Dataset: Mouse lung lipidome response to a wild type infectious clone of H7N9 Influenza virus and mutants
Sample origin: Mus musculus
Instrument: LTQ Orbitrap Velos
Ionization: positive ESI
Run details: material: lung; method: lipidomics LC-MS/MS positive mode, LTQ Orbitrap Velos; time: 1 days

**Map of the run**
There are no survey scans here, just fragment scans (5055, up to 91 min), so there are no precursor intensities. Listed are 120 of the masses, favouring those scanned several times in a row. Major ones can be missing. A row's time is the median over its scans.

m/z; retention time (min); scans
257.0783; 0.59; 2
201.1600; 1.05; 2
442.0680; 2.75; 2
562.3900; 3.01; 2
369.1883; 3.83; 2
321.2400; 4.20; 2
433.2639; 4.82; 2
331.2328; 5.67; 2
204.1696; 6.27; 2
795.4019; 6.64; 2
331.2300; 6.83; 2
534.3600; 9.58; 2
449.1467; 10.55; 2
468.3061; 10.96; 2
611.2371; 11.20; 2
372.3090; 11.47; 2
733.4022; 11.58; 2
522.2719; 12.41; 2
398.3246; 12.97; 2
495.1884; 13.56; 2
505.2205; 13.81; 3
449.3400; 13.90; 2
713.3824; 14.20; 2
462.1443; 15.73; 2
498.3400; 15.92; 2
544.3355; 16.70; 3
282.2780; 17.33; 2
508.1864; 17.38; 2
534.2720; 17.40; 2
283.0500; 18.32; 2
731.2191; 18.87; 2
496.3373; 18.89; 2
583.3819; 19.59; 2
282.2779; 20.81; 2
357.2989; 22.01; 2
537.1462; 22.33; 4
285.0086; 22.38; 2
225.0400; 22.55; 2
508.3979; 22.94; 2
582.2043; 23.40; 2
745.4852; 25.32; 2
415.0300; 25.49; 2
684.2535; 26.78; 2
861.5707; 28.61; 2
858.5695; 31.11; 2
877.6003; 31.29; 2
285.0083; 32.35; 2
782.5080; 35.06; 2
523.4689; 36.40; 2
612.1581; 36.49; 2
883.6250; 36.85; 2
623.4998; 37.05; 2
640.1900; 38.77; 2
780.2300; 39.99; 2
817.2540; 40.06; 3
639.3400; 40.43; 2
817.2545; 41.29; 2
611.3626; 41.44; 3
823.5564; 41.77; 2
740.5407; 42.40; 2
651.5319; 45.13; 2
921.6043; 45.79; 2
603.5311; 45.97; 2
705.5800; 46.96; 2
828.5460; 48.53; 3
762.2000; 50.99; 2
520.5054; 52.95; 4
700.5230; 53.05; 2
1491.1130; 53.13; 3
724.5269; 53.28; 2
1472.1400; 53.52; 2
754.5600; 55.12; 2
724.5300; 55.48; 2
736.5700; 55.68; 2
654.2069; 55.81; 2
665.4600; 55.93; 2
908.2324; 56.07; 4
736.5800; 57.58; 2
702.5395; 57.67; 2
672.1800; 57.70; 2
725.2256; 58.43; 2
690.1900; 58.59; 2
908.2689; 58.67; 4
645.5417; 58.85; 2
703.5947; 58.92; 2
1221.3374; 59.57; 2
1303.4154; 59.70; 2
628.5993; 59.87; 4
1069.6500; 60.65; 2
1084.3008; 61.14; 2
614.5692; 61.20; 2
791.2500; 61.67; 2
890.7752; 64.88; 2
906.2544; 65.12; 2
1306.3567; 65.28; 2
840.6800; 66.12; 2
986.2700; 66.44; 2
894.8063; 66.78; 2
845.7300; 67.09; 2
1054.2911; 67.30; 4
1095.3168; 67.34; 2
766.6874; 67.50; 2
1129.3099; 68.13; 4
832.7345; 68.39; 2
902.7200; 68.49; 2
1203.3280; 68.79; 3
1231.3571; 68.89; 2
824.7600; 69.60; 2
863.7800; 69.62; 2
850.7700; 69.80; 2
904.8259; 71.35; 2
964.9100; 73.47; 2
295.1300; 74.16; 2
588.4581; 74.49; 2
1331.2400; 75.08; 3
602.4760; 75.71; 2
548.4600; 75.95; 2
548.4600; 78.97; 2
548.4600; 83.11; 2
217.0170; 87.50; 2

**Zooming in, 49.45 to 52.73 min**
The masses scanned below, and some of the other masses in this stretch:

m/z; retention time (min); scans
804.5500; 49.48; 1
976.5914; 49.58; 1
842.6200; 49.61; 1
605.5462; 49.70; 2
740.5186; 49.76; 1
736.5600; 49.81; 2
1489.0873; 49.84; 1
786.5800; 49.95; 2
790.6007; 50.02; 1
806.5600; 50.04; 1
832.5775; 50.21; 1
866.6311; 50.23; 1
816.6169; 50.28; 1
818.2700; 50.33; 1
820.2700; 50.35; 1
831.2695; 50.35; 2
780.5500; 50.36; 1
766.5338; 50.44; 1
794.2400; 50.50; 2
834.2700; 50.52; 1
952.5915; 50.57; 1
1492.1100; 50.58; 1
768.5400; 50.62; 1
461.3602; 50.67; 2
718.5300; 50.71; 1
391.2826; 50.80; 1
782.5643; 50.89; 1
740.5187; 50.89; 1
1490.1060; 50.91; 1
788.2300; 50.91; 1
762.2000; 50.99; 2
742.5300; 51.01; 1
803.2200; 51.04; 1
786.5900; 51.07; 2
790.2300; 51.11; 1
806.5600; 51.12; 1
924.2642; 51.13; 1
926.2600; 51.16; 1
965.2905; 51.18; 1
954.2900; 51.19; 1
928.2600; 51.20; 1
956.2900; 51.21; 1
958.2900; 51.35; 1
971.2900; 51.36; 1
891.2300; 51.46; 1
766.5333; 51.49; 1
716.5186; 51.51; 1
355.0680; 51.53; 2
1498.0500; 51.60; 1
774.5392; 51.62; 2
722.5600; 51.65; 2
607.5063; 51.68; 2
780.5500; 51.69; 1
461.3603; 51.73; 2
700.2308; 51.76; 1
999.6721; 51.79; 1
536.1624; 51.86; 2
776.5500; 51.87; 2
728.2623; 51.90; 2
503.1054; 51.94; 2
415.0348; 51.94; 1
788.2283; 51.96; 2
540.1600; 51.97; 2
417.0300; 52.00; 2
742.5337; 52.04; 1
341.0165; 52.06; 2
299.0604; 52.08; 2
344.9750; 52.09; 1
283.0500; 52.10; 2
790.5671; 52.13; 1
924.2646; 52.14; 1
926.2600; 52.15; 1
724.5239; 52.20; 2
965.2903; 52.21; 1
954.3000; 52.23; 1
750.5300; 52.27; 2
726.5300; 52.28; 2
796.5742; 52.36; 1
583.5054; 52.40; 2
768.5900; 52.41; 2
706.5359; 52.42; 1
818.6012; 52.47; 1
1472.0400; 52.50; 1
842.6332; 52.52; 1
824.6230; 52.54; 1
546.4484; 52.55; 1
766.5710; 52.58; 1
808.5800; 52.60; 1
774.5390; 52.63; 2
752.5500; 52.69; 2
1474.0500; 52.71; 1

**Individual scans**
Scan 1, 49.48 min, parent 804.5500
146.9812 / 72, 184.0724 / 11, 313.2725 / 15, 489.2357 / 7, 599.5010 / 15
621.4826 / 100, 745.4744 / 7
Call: C44H80NNaO8P+; most likely C44H80NO8P as [M+Na]+. No structure assigned. Confidence 0.95. Class: Glycerophospholipids.
Fragment ions:
  146.9812 = C2H5NaO4P+
  313.2725 = C19H37O3+
  489.2357 = C25H39NaO6P+
  745.4744 = C41H71NaO8P+ (loss of C3H9N)

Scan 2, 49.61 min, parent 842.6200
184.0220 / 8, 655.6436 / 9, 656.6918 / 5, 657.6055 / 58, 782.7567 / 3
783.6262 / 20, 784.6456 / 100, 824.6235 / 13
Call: Tentative composition C47H89NO9P+.

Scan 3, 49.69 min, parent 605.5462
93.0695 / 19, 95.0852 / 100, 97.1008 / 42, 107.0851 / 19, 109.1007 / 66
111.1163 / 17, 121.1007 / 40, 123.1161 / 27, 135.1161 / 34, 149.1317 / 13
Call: C39H73O4+; most likely C39H74O5 as [M+H-H2O]+. No structure assigned. Confidence 0.94. Class: Glycerolipids.
Fragment ions:
  93.0695 = C7H9+
  95.0852 = C7H11+
  97.1008 = C7H13+
  107.0851 = C8H11+
  109.1007 = C8H13+
  111.1163 = C8H15+
  121.1007 = C9H13+
  123.1161 = C9H15+
  135.1161 = C10H15+
  149.1317 = C11H17+

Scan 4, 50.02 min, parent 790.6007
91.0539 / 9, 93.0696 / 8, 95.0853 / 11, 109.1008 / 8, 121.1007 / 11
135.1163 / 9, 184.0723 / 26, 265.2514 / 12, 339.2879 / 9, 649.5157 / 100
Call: Small ions: 135.1163 C10H15+, 121.1007 C9H13+, 109.1008 C8H13+, 95.0853 C7H11+, 93.0696 C7H9+, 91.0539 C7H7+. No formula scored well. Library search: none.

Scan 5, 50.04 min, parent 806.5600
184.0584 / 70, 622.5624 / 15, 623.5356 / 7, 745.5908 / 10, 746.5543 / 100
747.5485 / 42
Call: Tentative composition C46H81NO8P+.

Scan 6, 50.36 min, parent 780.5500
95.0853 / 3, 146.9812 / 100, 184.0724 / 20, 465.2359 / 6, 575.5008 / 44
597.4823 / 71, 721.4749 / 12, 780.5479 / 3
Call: C42H80NNaO8P+; most likely C42H80NO8P as [M+Na]+. No structure assigned. Confidence 0.83.
Fragment ions:
  146.9812 = C2H5NaO4P+
  465.2359 = C23H39NaO6P+
  721.4749 = C39H71NaO8P+ (loss of C3H9N)
  780.5479 = C42H80NNaO8P+ precursor

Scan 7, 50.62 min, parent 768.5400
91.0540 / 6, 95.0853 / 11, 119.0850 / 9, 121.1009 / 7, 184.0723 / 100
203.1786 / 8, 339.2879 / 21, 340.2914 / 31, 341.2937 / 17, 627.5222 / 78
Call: Neutral losses: C2H8NO4P to 627.5222. Small ions: 121.1009 C9H13+, 119.0850 C9H11+, 95.0853 C7H11+, 91.0540 C7H7+. No formula scored well. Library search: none.

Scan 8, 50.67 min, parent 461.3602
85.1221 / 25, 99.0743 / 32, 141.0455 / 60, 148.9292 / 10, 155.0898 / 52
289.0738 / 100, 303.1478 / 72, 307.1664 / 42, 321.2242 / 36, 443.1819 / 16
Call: Tentative composition C29H49O4+. A better scan would help confirm this. Some main peaks are unassigned, so the spectrum may be mixed.

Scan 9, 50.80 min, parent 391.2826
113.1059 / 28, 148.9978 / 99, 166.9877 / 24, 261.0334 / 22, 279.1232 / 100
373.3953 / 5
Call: Tentative composition C24H39O4+. A better scan would help confirm this. Some main peaks are unassigned, so the spectrum may be mixed.

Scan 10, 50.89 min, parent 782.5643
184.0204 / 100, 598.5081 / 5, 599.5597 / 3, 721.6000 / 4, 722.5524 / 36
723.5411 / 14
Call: Tentative composition C44H81NO8P+.

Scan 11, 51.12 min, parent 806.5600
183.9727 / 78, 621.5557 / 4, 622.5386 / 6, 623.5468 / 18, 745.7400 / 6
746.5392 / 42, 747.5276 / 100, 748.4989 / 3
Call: Tentative composition C46H81NO8P+. A better scan would help confirm this. Some main peaks are unassigned, so the spectrum may be mixed.

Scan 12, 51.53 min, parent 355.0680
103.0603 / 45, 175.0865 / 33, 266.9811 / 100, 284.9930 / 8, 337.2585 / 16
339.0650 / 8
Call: Likely siloxane background ion. A better scan would help confirm this. Confidence 0.93.

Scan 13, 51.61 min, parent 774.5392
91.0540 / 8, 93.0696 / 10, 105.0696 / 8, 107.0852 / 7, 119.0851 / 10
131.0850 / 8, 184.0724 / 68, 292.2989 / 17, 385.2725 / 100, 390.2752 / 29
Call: Ion formula C45H77NO7P+; adduct and structure open. Confidence 1.00. Class: Glycerophospholipids.
Fragment ions:
  91.0540 = C7H7+
  93.0696 = C7H9+
  105.0696 = C8H9+
  107.0852 = C8H11+
  119.0851 = C9H11+
  131.0850 = C10H11+
  184.0724 = C5H15NO4P+
  292.2989 = C20H38N+
  385.2725 = C25H37O3+
  390.2752 = C20H41NO4P+

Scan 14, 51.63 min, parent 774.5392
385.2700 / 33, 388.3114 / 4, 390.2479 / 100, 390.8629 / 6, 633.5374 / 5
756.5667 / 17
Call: Tentative composition C45H77NO7P+.

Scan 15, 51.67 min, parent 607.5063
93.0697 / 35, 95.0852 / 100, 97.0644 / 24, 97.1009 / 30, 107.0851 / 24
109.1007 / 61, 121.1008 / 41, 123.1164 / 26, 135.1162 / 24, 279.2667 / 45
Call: Tentative composition C41H67O3+.
Fragment ions:
  93.0697 = C7H9+
  95.0852 = C7H11+
  97.0644 = C6H9O+
  97.1009 = C7H13+
  107.0851 = C8H11+
  109.1007 = C8H13+
  121.1008 = C9H13+
  123.1164 = C9H15+
  135.1162 = C10H15+
  279.2667 = C19H35O+

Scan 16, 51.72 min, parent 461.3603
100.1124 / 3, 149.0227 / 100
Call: Tentative composition C29H49O4+. Confidence 0.77.
Fragment ions:
  149.0227 = C8H5O3+

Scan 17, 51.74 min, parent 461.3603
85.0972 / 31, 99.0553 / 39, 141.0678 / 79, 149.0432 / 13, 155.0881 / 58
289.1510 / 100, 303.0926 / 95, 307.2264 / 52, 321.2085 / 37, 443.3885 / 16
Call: Tentative composition C29H49O4+. A better scan would help confirm this. Some main peaks are unassigned, so the spectrum may be mixed.

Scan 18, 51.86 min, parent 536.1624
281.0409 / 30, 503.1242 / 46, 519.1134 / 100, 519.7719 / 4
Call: Likely siloxane background ion. A better scan would help confirm this. Confidence 0.93.

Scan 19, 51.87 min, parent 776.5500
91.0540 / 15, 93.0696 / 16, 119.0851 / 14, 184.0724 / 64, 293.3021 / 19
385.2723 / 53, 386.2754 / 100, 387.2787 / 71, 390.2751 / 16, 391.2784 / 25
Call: Level 4: C45H79NO7P+.
Fragment ions:
  91.0540 = C7H7+
  93.0696 = C7H9+
  119.0851 = C9H11+
  184.0724 = C5H15NO4P+
  385.2723 = C25H37O3+
  390.2751 = C20H41NO4P+

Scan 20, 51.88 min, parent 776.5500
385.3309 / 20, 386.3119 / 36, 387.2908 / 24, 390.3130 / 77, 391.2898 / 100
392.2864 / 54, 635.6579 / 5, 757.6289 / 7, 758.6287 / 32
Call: Tentative composition C45H77NO7P+. What was isolated is the M+2 isotope of that ion.

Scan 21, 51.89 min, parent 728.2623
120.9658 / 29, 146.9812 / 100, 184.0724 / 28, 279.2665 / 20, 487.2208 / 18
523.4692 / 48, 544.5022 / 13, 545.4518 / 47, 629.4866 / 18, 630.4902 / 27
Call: No formula scored well. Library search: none.

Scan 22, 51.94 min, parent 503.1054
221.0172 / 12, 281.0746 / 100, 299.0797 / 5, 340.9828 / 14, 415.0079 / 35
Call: Likely siloxane background ion. A better scan would help confirm this. Confidence 0.93.

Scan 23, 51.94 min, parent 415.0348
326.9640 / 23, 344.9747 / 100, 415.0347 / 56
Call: Likely inorganic or metal-containing ion. Confidence 0.80.

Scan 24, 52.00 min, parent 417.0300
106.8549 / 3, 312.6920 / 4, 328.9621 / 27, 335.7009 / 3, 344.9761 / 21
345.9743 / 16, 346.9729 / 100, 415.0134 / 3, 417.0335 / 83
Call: Likely inorganic or metal-containing ion. A better scan would help confirm this. Confidence 0.63.

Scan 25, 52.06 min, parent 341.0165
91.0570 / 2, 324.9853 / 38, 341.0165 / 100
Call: Candidate ion formulas, none certain: C14H14ClN2O2S2+ 0.23. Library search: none.

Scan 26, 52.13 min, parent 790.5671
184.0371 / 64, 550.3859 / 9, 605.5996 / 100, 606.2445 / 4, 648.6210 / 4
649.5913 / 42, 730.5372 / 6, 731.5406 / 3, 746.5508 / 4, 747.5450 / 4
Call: Tentatively the lipid PC O-38:7 (C46H80NO7P, [M+H]+). Confidence 0.68.
Fragment ions:
  184.0371 = C4H11NO5P+
  550.3859 = C28H57NO7P+
  605.5996 = C44H77+
  649.5913 = C45H77O2+

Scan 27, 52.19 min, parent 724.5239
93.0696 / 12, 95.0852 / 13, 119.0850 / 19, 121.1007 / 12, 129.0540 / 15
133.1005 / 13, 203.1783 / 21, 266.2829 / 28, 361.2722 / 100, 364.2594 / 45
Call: Ion formula C41H75NO7P+; adduct and structure open. Confidence 1.00.
Fragment ions:
  93.0696 = C7H9+
  95.0852 = C7H11+
  119.0850 = C9H11+
  121.1007 = C9H13+
  129.0540 = C6H9O3+
  133.1005 = C10H13+
  203.1783 = C15H23+
  266.2829 = C18H36N+
  361.2722 = C23H37O3+
  364.2594 = C18H39NO4P+

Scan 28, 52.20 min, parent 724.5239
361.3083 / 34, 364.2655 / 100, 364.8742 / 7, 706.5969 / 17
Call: Tentative composition C41H75NO7P+. A better scan would help confirm this.

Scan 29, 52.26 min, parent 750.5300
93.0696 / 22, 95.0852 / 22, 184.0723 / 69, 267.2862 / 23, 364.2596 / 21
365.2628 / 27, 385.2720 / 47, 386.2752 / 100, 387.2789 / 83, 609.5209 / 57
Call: Small ions: 95.0852 C7H11+, 93.0696 C7H9+. No formula scored well. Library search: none.

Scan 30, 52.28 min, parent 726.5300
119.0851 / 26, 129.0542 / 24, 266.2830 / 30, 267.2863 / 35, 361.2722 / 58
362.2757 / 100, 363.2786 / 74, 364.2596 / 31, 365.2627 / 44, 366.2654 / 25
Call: Tentative composition C41H75NO7P+. What was isolated is the M+2 isotope of that ion. Confidence 0.51.

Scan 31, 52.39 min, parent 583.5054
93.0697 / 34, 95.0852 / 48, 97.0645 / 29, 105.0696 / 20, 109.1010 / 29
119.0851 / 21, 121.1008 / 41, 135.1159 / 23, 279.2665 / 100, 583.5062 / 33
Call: Tentative composition C39H67O3+. Confidence 0.51.
Fragment ions:
  93.0697 = C7H9+
  95.0852 = C7H11+
  97.0645 = C6H9O+
  105.0696 = C8H9+
  109.1010 = C8H13+
  119.0851 = C9H11+
  121.1008 = C9H13+
  135.1159 = C10H15+
  279.2665 = C19H35O+
  583.5062 = C39H67O3+ precursor

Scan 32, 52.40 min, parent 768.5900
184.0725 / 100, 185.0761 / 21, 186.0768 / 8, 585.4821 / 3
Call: Lipid PC O-36:4 (C44H82NO7P, [M+H]+); chains and positions are not fixed. Confidence 0.92.
Fragment ions:
  184.0725 = C5H15NO4P+

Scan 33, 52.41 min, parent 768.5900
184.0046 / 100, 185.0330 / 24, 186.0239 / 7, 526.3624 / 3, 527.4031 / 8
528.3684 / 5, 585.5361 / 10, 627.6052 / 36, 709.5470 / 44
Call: Ion formula C44H83NO7P+; adduct and structure open. A better scan would help confirm this.

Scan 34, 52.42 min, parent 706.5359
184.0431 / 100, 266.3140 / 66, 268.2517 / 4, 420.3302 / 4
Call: Tentative composition C38H77NO8P+. Confidence 0.63.

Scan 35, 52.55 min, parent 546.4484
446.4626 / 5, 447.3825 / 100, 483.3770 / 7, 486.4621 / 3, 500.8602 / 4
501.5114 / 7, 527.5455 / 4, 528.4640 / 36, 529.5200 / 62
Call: Tentative composition C34H60NO4+. Confidence 0.56.
Fragment ions:
  447.3825 = C29H51O3+ (loss of C5H9NO)

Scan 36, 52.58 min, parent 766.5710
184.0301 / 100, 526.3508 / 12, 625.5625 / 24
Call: Tentative composition C44H81NO7P+. A better scan would help confirm this. Confidence 0.72.

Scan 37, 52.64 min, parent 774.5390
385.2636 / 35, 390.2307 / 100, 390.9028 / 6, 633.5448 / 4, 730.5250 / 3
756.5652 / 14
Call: Ion formula C45H77NO7P+; adduct and structure open. A better scan would help confirm this. Confidence 0.97.

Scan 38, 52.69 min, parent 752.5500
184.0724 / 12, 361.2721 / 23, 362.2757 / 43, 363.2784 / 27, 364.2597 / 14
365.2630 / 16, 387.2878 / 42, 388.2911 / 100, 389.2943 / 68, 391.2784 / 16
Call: No formula scored well. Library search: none.

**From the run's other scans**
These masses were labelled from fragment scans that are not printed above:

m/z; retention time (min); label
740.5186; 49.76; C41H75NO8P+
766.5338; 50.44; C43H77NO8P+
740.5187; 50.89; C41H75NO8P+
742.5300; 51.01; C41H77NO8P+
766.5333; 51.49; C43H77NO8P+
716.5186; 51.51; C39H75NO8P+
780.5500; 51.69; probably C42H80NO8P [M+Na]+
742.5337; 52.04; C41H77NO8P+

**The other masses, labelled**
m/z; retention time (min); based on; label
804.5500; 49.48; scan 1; probably C44H80NO8P [M+Na]+
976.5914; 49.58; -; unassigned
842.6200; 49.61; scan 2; tentatively C47H89NO9P+
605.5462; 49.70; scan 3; probably C39H74O5 [M+H-H2O]+
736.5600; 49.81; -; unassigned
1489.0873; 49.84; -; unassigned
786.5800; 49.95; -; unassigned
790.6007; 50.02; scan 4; unassigned
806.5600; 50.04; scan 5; tentatively C46H81NO8P+
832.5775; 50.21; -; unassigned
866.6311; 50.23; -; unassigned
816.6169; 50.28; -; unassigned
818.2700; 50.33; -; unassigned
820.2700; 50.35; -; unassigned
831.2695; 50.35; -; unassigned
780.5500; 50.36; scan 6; probably C42H80NO8P [M+Na]+
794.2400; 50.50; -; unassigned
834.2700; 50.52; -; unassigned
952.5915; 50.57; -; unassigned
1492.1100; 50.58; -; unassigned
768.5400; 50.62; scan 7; unassigned
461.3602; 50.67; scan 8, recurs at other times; tentatively C29H49O4+ (the spectrum may be mixed) (perhaps background, or a peak's tail)
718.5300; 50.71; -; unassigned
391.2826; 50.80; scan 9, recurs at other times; tentatively C24H39O4+ (the spectrum may be mixed) (perhaps background, or a peak's tail)
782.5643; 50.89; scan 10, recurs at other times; tentatively C44H81NO8P+ (perhaps background, or a peak's tail)
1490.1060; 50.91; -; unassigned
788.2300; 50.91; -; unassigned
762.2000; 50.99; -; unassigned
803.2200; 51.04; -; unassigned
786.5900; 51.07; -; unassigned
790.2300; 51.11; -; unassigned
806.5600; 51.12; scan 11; tentatively C46H81NO8P+ (the spectrum may be mixed)
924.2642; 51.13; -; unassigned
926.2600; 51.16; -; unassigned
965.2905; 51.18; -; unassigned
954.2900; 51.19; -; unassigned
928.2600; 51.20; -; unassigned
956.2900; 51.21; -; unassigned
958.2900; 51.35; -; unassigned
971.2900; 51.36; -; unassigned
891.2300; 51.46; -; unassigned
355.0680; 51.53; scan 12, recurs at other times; probably a siloxane background ion (perhaps background, or a peak's tail)
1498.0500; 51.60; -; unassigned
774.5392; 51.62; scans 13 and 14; C45H77NO7P+
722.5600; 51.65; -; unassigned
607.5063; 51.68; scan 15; tentatively C41H67O3+
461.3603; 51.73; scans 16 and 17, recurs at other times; tentatively C29H49O4+ (perhaps background, or a peak's tail)
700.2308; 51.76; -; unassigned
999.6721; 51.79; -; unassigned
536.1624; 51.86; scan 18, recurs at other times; probably a siloxane background ion (perhaps background, or a peak's tail)
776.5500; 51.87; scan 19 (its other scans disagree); C45H79NO7P+
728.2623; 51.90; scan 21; unassigned
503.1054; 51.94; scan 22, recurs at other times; probably a siloxane background ion (perhaps background, or a peak's tail)
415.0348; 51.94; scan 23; probably an inorganic or metal-containing ion
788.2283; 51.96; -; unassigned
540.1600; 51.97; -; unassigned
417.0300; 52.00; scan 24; probably an inorganic or metal-containing ion
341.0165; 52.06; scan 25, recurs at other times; unassigned (perhaps background, or a peak's tail)
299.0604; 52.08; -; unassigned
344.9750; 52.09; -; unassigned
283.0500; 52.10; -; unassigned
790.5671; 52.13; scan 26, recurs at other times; tentatively PC O-38:7, C46H80NO7P [M+H]+ (perhaps background, or a peak's tail)
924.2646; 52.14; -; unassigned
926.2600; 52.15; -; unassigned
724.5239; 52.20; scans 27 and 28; C41H75NO7P+
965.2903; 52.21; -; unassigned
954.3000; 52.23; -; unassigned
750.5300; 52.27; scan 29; unassigned
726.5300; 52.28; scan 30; perhaps an isotope peak of C41H75NO7P+
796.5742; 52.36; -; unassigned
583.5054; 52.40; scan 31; tentatively C39H67O3+
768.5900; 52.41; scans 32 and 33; PC O-36:4, C44H82NO7P [M+H]+
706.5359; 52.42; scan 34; tentatively C38H77NO8P+
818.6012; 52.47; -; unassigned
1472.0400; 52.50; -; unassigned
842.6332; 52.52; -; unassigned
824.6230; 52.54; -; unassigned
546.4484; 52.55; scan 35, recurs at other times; tentatively C34H60NO4+ (perhaps background, or a peak's tail)
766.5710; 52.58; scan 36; tentatively C44H81NO7P+
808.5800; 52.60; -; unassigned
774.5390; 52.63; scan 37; probably C45H77NO7P+
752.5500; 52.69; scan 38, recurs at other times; unassigned (perhaps background, or a peak's tail)
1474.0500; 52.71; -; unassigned